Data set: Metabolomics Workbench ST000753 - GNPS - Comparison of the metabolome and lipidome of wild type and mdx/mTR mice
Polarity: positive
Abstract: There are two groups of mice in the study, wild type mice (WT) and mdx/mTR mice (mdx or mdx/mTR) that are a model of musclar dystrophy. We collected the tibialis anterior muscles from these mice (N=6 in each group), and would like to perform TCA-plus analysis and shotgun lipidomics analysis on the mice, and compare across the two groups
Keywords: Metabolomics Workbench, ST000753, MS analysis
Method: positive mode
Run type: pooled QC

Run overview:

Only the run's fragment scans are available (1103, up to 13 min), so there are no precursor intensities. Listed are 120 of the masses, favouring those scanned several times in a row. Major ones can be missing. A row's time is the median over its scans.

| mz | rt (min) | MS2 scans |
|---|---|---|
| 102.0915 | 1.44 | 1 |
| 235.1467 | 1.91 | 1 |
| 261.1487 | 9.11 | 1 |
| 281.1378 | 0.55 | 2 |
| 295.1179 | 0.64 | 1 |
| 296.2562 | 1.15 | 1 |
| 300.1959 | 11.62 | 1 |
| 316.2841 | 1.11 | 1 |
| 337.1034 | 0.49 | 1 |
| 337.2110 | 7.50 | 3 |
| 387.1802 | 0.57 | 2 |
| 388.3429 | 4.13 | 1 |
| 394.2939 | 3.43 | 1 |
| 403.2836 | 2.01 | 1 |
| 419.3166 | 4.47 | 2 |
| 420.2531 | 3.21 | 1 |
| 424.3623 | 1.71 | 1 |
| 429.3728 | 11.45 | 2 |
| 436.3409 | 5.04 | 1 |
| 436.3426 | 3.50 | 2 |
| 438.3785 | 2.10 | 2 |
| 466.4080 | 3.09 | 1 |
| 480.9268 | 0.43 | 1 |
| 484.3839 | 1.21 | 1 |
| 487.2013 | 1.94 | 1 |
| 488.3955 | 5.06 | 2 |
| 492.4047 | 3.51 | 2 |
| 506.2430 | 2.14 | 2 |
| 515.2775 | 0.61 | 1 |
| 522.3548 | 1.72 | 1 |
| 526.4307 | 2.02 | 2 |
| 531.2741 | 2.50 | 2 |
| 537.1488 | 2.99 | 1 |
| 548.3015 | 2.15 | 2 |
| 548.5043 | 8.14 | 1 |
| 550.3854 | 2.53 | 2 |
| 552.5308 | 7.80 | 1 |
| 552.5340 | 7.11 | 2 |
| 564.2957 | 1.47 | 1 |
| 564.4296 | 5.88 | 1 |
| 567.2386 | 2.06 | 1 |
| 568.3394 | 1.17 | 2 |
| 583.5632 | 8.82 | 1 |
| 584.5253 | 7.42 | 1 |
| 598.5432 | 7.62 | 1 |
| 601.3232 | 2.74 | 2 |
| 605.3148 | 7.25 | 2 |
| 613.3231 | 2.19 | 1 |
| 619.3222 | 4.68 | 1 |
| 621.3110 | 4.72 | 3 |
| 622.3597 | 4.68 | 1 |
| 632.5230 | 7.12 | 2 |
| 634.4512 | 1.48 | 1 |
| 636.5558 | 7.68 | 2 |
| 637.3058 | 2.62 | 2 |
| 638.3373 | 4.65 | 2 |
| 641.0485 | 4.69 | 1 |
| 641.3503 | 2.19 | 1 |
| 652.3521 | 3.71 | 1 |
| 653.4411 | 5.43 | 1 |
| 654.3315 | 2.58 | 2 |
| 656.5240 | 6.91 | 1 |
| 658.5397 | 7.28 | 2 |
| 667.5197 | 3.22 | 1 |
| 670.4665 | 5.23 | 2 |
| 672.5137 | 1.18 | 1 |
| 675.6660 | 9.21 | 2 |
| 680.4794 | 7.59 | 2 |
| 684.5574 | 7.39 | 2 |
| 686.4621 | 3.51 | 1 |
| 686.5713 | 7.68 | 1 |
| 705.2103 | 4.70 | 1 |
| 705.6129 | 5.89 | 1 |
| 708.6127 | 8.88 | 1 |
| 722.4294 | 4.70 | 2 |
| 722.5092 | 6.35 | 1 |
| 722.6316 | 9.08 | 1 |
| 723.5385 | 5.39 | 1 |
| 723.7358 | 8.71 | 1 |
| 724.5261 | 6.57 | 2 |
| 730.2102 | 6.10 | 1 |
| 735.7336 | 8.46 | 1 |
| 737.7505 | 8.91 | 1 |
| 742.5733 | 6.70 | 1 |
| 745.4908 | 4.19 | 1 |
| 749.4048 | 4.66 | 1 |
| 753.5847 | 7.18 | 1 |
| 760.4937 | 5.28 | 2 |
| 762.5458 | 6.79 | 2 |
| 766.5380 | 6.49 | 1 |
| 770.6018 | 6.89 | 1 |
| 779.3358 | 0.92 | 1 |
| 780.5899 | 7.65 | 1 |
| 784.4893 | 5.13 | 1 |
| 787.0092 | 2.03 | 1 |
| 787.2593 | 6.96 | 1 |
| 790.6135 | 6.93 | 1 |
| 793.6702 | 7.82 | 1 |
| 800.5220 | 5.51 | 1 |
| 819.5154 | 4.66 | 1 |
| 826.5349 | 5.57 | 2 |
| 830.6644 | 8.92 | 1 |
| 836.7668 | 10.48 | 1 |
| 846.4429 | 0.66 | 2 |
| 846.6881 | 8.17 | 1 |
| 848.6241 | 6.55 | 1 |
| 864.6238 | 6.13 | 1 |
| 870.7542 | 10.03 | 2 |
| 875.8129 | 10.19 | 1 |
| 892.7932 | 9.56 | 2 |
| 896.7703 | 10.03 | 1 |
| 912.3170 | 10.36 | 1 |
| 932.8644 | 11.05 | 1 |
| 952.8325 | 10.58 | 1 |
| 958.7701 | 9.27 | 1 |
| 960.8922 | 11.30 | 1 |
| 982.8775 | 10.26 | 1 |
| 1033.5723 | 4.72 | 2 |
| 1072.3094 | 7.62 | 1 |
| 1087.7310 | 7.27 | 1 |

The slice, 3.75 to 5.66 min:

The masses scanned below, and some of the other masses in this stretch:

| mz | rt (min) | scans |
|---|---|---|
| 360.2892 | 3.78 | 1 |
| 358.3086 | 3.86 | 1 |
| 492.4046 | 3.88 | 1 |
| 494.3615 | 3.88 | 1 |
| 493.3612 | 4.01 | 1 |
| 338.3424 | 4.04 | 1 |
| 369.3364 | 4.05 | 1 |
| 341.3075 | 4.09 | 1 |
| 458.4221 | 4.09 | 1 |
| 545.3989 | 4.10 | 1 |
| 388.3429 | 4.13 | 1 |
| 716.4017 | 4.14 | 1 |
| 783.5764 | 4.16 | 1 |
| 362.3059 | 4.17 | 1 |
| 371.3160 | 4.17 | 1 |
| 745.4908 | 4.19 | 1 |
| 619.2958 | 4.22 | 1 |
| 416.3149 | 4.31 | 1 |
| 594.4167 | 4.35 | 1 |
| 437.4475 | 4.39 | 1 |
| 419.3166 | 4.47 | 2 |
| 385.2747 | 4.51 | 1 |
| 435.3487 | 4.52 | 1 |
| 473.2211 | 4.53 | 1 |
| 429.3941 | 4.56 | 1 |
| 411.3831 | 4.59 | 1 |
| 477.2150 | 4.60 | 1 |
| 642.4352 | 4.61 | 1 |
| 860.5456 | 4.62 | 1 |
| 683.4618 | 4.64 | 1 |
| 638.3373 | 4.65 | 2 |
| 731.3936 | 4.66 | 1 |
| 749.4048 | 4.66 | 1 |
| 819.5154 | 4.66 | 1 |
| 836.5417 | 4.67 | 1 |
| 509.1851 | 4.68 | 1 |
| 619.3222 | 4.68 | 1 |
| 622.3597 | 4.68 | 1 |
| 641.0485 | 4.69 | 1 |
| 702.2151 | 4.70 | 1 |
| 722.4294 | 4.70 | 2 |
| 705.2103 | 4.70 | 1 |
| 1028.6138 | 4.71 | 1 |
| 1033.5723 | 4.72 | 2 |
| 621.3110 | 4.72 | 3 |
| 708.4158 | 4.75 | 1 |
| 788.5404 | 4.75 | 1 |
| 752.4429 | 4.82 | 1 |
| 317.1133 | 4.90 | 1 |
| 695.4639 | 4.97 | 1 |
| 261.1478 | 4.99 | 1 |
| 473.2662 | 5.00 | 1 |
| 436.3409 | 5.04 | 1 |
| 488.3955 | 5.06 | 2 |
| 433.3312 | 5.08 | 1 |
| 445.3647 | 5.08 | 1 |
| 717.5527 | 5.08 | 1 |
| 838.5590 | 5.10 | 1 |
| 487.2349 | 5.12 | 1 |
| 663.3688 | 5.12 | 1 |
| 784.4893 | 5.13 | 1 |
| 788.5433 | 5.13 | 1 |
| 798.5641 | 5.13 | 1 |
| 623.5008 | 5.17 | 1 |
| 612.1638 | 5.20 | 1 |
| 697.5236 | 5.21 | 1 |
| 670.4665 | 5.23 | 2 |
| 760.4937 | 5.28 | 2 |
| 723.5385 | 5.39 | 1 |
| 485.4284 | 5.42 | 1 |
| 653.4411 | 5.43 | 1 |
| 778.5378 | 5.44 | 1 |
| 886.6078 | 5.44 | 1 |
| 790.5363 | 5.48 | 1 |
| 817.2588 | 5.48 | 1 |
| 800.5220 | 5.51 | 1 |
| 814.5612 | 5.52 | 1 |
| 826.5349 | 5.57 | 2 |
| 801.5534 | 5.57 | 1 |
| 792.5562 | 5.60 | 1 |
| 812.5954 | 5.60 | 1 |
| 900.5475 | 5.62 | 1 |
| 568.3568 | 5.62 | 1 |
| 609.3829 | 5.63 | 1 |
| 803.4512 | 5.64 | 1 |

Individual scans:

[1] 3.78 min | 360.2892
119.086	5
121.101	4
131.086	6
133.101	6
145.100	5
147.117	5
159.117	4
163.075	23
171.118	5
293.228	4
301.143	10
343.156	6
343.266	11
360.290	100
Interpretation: Composition C23H38NO2+; not identified further.
Peak formulas, by exact mass: 360.290 C23H38NO2+ precursor; 163.075 C10H11O2+ loss of C13H27N; 159.117 C12H15+; 147.117 C11H15+; 145.100 C11H13+; 133.101 C10H13+; 131.086 C10H11+; 121.101 C9H13+

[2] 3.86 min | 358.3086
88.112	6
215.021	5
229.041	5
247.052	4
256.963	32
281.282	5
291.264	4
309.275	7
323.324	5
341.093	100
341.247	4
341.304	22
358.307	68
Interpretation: Composition C22H41NNaO+; not identified further. Another ion of the same compound would help confirm this.

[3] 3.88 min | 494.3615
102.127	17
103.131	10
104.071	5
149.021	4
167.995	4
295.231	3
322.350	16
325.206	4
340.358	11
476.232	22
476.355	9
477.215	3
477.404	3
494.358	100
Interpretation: Tentative composition C25H53NO6P+. A better scan would help confirm this.

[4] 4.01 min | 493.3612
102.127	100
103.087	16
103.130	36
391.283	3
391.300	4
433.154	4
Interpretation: Small ions: 103.087 C4H11N2O+, 102.127 C6H16N+.

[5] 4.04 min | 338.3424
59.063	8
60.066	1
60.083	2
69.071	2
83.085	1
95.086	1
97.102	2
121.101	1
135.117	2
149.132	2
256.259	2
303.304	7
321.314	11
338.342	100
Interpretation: Composition C22H44NO+; not identified further.
Peak formulas, by exact mass: 338.342 C22H44NO+ precursor; 321.314 C22H41O+ loss of NH3; 303.304 C22H39+ loss of H2O + NH3; 149.132 C11H17+; 135.117 C10H15+; 121.101 C9H13+; 97.102 C7H13+; 95.086 C7H11+; 83.085 C6H11+

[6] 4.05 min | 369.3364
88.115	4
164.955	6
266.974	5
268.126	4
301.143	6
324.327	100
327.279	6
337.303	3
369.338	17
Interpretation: Tentative composition C23H45O3+. Another ion of the same compound would help confirm this.

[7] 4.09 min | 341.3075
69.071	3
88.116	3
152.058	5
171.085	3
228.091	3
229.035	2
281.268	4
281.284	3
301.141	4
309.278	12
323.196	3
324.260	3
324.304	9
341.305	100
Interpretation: Small ions: 69.071 C5H9+.

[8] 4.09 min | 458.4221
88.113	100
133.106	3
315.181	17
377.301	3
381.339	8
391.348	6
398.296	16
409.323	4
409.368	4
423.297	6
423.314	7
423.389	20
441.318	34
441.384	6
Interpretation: Tentative composition C27H56NO4+. A better scan would help confirm this.
Structure candidates for C27H52O4 [M+NH4]+, most likely first: heptacosanedioic acid, O=C(O)CCCCCCCCCCCCCCCCCCCCCCCCCC(=O)O: 25%; 2-tridecanoyloxytetradecanoic acid, CCCCCCCCCCCCC(=O)OC(CCCCCCCCCCCC)C(=O)O: 3%; not listed: 72%
Peak formulas, by exact mass: 88.113 C5H14N+

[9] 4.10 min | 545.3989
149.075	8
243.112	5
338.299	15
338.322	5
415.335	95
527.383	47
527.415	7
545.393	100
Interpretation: Tentative formulas, best first: C29H57N2O5S+, score 0.12.

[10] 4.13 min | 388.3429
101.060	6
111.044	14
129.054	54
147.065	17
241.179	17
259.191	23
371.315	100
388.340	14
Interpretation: Composition C22H46NO4+; not identified further.
Peak formulas, by exact mass: 388.340 C22H46NO4+ precursor; 371.315 C22H43O4+ loss of NH3; 259.191 C14H27O4+ loss of C8H19N; 147.065 C6H11O4+; 129.054 C6H9O3+; 111.044 C6H7O2+; 101.060 C5H9O2+

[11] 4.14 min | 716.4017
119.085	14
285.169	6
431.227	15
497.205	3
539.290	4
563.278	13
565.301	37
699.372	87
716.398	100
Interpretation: Neutral losses: NH3 to 699.372. Small ions: 119.085 C9H11+. Tentative formulas, best first: C43H53F3N3O3+, score 0.09.

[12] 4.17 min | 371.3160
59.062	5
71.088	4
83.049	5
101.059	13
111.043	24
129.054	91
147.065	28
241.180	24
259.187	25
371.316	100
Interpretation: Putatively Di(2-ethylhexyl) adipate (C22H42O4, [M+H]+): CCCCC(CC)COC(=O)CCCCC(=O)OCC(CC)CCCC A positional isomer or stereoisomer could give the same spectrum.
Peak formulas, by exact mass: 371.316 C22H43O4+ precursor; 241.180 C14H25O3+ (piece *C(=O)CCCCC(=O)OCC(CC)CCCC); 147.065 C6H11O4+; 129.054 C6H9O3+; 111.043 C6H7O2+; 101.059 C5H9O2+; 83.049 C5H7O+

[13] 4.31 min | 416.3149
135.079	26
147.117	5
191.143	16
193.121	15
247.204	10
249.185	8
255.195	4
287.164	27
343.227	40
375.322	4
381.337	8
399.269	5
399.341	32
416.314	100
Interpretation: Composition C26H42NO3+; not identified further.
Structure candidates for C26H38O3 [M+NH4]+, most likely first: CC(C)(C)c1ccc(OCCCOCCCOc2ccc(C(C)(C)C)cc2)cc1 (in silico): 11%; not listed: 89%
Peak formulas, by exact mass: 416.314 C26H42NO3+ precursor; 343.227 C22H31O3+ loss of C4H11N; 287.164 C18H23O3+ loss of C8H19N; 255.195 C15H27O3+ loss of C11H15N; 249.185 C16H25O2+ loss of C10H17NO; 247.204 C17H27O+ loss of C9H15NO2; 193.121 C12H17O2+; 191.143 C13H19O+; 147.117 C11H15+; 135.079 C9H11O+

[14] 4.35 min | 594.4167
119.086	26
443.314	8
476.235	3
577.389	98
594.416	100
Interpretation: Neutral losses: NH3 to 577.389. Small ions: 119.086 C9H11+.

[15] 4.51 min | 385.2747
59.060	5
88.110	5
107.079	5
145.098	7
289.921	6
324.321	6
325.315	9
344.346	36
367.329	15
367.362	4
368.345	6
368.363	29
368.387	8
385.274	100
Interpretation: Small ions: 59.060 C2H7N2+.

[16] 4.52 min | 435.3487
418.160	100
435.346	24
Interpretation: Tentative composition C27H47O4+. A better scan would help confirm this. Much of the strong signal is not assigned to this ion.

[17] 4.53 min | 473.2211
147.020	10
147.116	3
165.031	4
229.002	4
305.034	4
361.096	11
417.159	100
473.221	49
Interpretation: Neutral losses: C4H8 to 417.159. Tentative formulas, best first: C23H39O6P2+, score 0.39.

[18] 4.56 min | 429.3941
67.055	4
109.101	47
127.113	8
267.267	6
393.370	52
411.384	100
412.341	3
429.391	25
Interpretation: Ion C26H53O4+, likely [M+H]+ of C26H52O4; structure open. Likely class: Fatty Acyls.
Peak formulas, by exact mass: 429.391 C26H53O4+ precursor; 411.384 C26H51O3+ loss of H2O; 393.370 C26H49O2+ loss of 2 H2O; 267.267 C18H35O+ loss of C8H18O3; 109.101 C8H13+

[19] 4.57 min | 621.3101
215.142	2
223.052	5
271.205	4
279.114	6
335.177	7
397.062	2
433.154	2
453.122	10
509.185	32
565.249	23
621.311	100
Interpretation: Ion C33H51O7P2+, likely [M+H]+ of C33H50O7P2; structure open. Likely class: Benzene and substituted derivatives.
Peak formulas, by exact mass: 621.311 C33H51O7P2+ precursor; 565.249 C29H43O7P2+ loss of C4H8; 509.185 C25H35O7P2+ loss of C8H16; 453.122 C21H27O7P2+ loss of C12H24; 433.154 C19H31O7P2+ loss of C14H20; 279.114 C15H20O3P+; 271.205 C19H27O+; 223.052 C11H12O3P+; 215.142 C15H19O+

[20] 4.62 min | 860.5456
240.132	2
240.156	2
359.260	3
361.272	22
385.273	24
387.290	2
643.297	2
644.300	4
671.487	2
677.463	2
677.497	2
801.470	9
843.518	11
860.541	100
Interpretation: Tentative composition C48H79NO10P+.
Peak formulas, by exact mass: 860.541 C48H79NO10P+ precursor; 843.518 C48H76O10P+ loss of NH3; 801.470 C45H70O10P+ loss of C3H9N; 387.290 C25H39O3+; 385.273 C25H37O3+; 361.272 C23H37O3+; 359.260 C26H33N+•

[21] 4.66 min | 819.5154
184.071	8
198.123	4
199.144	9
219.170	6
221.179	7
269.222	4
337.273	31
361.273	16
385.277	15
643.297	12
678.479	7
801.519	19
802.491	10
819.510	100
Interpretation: Composition C46H76O10P+; not identified further. A better scan would help confirm this.

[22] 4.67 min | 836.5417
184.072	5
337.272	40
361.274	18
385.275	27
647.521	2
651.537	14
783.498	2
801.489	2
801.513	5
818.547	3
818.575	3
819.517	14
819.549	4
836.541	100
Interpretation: Lipid: PS 40:6 (C46H78NO10P, [M+H]+). Only the total of carbons and double bonds is known.
Peak formulas, by exact mass: 836.541 C46H79NO10P+ precursor; 819.517 C46H76O10P+ loss of NH3; 783.498 C46H72O8P+ loss of 2 H2O + NH3; 647.521 C40H71O6+ loss of C6H8NO4P; 385.275 C25H37O3+; 361.274 C23H37O3+; 337.272 C21H37O3+

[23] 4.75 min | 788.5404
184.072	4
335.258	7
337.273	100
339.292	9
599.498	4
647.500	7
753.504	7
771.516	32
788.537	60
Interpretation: Ion C42H79NO10P+, likely [M+NH4]+ of C42H75O10P; structure open.
Peak formulas, by exact mass: 788.537 C42H79NO10P+ precursor; 771.516 C42H76O10P+ loss of NH3; 753.504 C42H74O9P+ loss of H2O + NH3; 647.500 C36H72O7P+ loss of C6H7NO3; 337.273 C21H37O3+; 335.258 C21H35O3+; 184.072 C5H15NO4P+

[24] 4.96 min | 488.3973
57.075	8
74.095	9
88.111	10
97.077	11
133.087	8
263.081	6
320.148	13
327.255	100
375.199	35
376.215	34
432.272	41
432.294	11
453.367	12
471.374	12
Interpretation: Composition C27H54NO6+; not identified further.

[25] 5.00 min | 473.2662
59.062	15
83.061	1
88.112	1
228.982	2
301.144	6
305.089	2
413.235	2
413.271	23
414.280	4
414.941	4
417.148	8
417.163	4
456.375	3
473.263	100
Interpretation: Small ions: 88.112 C5H14N+, 83.061 C4H7N2+.

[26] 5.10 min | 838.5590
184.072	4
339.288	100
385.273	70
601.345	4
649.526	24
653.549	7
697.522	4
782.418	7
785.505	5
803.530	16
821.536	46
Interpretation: Composition C46H81NO10P+; not identified further.
Peak formulas, by exact mass: 821.536 C46H78O10P+ loss of NH3; 785.505 C46H74O8P+ loss of 2 H2O + NH3; 385.273 C25H37O3+; 339.288 C21H39O3+

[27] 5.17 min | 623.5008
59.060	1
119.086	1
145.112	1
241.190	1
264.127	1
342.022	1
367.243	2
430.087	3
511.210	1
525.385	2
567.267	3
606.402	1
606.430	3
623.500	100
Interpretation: Small ions: 119.086 C9H11+, 59.060 C2H7N2+.

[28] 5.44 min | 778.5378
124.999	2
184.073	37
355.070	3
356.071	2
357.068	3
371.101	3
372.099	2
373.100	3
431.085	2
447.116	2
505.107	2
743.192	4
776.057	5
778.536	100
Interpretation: PC 36:6, C44H76NO8P, [M+H]+; phosphatidylcholine by its class-specific fragments.
Peak formulas, by exact mass: 778.536 C44H77NO8P+ precursor; 371.101 C20H20O5P+; 184.073 C5H15NO4P+; 124.999 C2H6O4P+

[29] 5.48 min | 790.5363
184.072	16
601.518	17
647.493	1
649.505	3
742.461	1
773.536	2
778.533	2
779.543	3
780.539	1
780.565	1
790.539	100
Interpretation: Tentative composition C45H77NO8P+. Likely class: Glycerophospholipids.
Peak formulas, by exact mass: 790.539 C45H77NO8P+ precursor; 773.536 C45H76NO7P+•; 601.518 C39H69O4+ loss of C6H8NO4P; 184.072 C5H15NO4P+

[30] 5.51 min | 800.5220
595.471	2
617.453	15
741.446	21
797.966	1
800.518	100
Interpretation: Comes out with scan 28, and the two masses fit one molecule, C44H76NO8P, as [M+H]+ there and [M+Na]+ here. Tentatively the lipid PC 36:6 (C44H76NO8P, [M+Na]+).
Peak formulas, by exact mass: 800.518 C44H76NNaO8P+ precursor; 741.446 C41H67NaO8P+ loss of C3H9N

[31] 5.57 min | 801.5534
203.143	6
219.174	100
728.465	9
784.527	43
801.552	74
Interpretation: Tentatively Irganox 3114, CC(C)(C)c1cc(Cn2c(=O)n(Cc3cc(C(C)(C)C)c(O)c(C(C)(C)C)c3)c(=O)n(Cc3cc(C(C)(C)C)c(O)c(C(C)(C)C)c3)c2=O)cc(C(C)(C)C)c1O (C48H69N3O6, [M+NH4]+).
Structure candidates for C48H69N3O6 [M+NH4]+, most likely first: Irganox 3114, CC(C)(C)c1cc(Cn2c(=O)n(Cc3cc(C(C)(C)C)c(O)c(C(C)(C)C)c3)c(=O)n(Cc3cc(C(C)(C)C)c(O)c(C(C)(C)C)c3)c2=O)cc(C(C)(C)C)c1O: 66%; not listed: 34%
Peak formulas, by exact mass: 801.552 C48H73N4O6+ precursor; 784.527 C48H70N3O6+ loss of NH3; 728.465 C44H62N3O6+ loss of C4H11N; 219.174 C15H23O+; 203.143 C14H19O+

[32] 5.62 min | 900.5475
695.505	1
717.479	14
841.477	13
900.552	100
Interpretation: Likely the lipid PC 44:12 (C52H80NO8P, [M+Na]+).
Peak formulas, by exact mass: 900.552 C52H80NNaO8P+ precursor; 841.477 C49H71NaO8P+ loss of C3H9N

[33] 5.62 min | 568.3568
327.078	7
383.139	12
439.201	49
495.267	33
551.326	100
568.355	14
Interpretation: Ion C34H51NO4P+, likely [M+NH4]+ of C34H47O4P; structure open.
Structure candidates for C34H47O4P [M+NH4]+, most likely first: bis(2,4-ditert-butylphenyl) phenyl phosphate, CC(C)(C)c1ccc(OP(=O)(Oc2ccccc2)Oc2ccc(C(C)(C)C)cc2C(C)(C)C)c(C(C)(C)C)c1: 22%; CC(C)(C)c1ccc(OP(=O)(Oc2ccc(C(C)(C)C)cc2)Oc2ccc(C(C)(C)C)cc2C(C)(C)C)cc1 (in silico): 12%; not listed: 66%
Peak formulas, by exact mass: 568.355 C34H51NO4P+ precursor; 551.326 C34H48O4P+ loss of NH3; 495.267 C30H40O4P+ loss of C4H11N; 439.201 C26H32O4P+ loss of C8H19N; 383.139 C22H24O4P+ loss of C12H27N; 327.078 C18H16O4P+

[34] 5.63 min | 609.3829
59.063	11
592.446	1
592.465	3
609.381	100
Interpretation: Tentative composition C36H54N2O4P+. Another ion of the same compound would help confirm this.

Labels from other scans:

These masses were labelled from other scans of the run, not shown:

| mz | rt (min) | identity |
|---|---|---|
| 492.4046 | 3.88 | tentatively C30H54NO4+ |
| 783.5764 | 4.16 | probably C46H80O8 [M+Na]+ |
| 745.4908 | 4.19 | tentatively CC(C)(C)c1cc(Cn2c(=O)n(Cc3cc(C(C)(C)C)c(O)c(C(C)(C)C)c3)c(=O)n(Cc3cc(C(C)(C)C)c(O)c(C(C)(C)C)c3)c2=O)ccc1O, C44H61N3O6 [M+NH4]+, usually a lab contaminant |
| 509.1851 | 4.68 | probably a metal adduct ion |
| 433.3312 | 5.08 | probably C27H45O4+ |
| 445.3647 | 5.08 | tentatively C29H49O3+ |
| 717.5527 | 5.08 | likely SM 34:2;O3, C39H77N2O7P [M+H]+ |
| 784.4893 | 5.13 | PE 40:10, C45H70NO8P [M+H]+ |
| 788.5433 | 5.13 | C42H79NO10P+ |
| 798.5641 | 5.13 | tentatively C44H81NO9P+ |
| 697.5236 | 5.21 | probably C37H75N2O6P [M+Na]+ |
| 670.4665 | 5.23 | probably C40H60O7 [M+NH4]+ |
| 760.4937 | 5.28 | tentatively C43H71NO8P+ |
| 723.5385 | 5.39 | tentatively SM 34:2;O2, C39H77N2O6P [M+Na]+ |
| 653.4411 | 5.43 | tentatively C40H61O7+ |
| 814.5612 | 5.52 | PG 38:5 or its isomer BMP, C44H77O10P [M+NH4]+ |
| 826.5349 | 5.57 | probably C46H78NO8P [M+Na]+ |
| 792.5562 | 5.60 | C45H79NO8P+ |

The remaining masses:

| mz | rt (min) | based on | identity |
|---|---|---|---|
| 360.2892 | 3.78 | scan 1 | C23H38NO2+ |
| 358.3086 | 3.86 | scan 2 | probably C22H41NNaO+ |
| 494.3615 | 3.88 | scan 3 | tentatively C25H53NO6P+ |
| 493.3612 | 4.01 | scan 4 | no label |
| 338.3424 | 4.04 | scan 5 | C22H44NO+ |
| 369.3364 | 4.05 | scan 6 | tentatively C23H45O3+ |
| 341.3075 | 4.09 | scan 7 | no label |
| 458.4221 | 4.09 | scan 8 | tentatively C27H56NO4+ |
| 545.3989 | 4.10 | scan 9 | no label |
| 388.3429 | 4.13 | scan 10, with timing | probably [M+NH4]+ of the molecule that gives 371.3160 (putatively Di(2-ethylhexyl) adipate), usually a lab contaminant |
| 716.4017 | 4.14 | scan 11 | no label |
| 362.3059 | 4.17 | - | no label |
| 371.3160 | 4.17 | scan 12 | putatively Di(2-ethylhexyl) adipate, C22H42O4 [M+H]+, usually a lab contaminant |
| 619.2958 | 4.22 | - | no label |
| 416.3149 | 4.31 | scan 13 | C26H42NO3+ |
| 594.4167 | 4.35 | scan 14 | no label |
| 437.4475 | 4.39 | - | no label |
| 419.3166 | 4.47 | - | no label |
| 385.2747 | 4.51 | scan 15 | no label |
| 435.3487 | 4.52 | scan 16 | tentatively C27H47O4+ (the spectrum may be mixed) |
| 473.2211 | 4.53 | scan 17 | no label |
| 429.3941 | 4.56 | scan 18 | probably C26H52O4 [M+H]+ |
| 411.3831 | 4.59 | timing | probably [M+H-H2O]+ of the molecule that gives 429.3941 (C26H52O4) |
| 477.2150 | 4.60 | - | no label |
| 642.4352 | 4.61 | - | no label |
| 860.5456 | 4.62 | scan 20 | tentatively C48H79NO10P+ |
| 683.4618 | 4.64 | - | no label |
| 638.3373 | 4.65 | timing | probably [M+NH4]+ of the molecule that gives 621.3110 (C33H50O7P2) |
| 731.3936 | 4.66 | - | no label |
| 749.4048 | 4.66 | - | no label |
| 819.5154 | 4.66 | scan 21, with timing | probably [M+H-NH3]+ of the molecule that gives 836.5417 (PS 40:6) |
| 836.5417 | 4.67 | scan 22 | PS 40:6, C46H78NO10P [M+H]+ |
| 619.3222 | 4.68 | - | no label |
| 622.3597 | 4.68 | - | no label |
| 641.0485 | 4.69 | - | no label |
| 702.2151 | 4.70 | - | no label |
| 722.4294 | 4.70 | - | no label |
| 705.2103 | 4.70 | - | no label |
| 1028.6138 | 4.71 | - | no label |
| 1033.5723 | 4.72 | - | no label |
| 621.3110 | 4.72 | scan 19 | probably C33H50O7P2 [M+H]+ |
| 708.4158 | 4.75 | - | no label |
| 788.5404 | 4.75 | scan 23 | probably C42H75O10P [M+NH4]+ |
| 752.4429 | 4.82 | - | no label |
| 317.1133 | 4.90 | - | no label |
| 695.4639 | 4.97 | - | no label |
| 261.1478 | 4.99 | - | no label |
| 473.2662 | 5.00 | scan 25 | no label |
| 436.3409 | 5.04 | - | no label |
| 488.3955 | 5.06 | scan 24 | probably C27H54NO6+ |
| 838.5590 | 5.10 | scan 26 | C46H81NO10P+ |
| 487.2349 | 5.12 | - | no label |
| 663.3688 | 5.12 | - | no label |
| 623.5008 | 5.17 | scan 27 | no label |
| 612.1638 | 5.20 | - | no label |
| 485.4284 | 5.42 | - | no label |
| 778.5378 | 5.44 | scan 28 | PC 36:6, C44H76NO8P [M+H]+ |
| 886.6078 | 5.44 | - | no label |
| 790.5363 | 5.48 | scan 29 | tentatively C45H77NO8P+ |
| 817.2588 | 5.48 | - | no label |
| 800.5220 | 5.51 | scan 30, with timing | probably [M+Na]+ of the molecule that gives 778.5378 (PC 36:6) |
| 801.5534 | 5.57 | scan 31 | tentatively Irganox 3114, C48H69N3O6 [M+NH4]+, usually a lab contaminant |
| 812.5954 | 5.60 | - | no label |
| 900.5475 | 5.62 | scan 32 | likely PC 44:12, C52H80NO8P [M+Na]+ |
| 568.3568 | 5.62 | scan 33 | probably C34H47O4P [M+NH4]+ |
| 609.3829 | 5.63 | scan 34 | tentatively C36H54N2O4P+ |
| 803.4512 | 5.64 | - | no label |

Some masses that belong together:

- At 4.17 min, 2 masses probably come from one molecule, putatively Di(2-ethylhexyl) adipate (C22H42O4), usually a lab contaminant: 371.3160 [M+H]+ and 388.3429 [M+NH4]+.
- At 4.56 min, 2 masses probably come from one molecule, C26H52O4: 429.3941 [M+H]+ and 411.3831 [M+H-H2O]+.
- At 4.67 min, 2 masses probably come from one molecule, PS 40:6 (C46H78NO10P): 836.5417 [M+H]+ and 819.5154 [M+H-NH3]+.
- At 4.72 min, 2 masses probably come from one molecule, C33H50O7P2: 621.3110 [M+H]+ and 638.3373 [M+NH4]+.
- At 5.44 min, 2 masses probably come from one molecule, PC 36:6 (C44H76NO8P): 778.5378 [M+H]+ and 800.5220 [M+Na]+.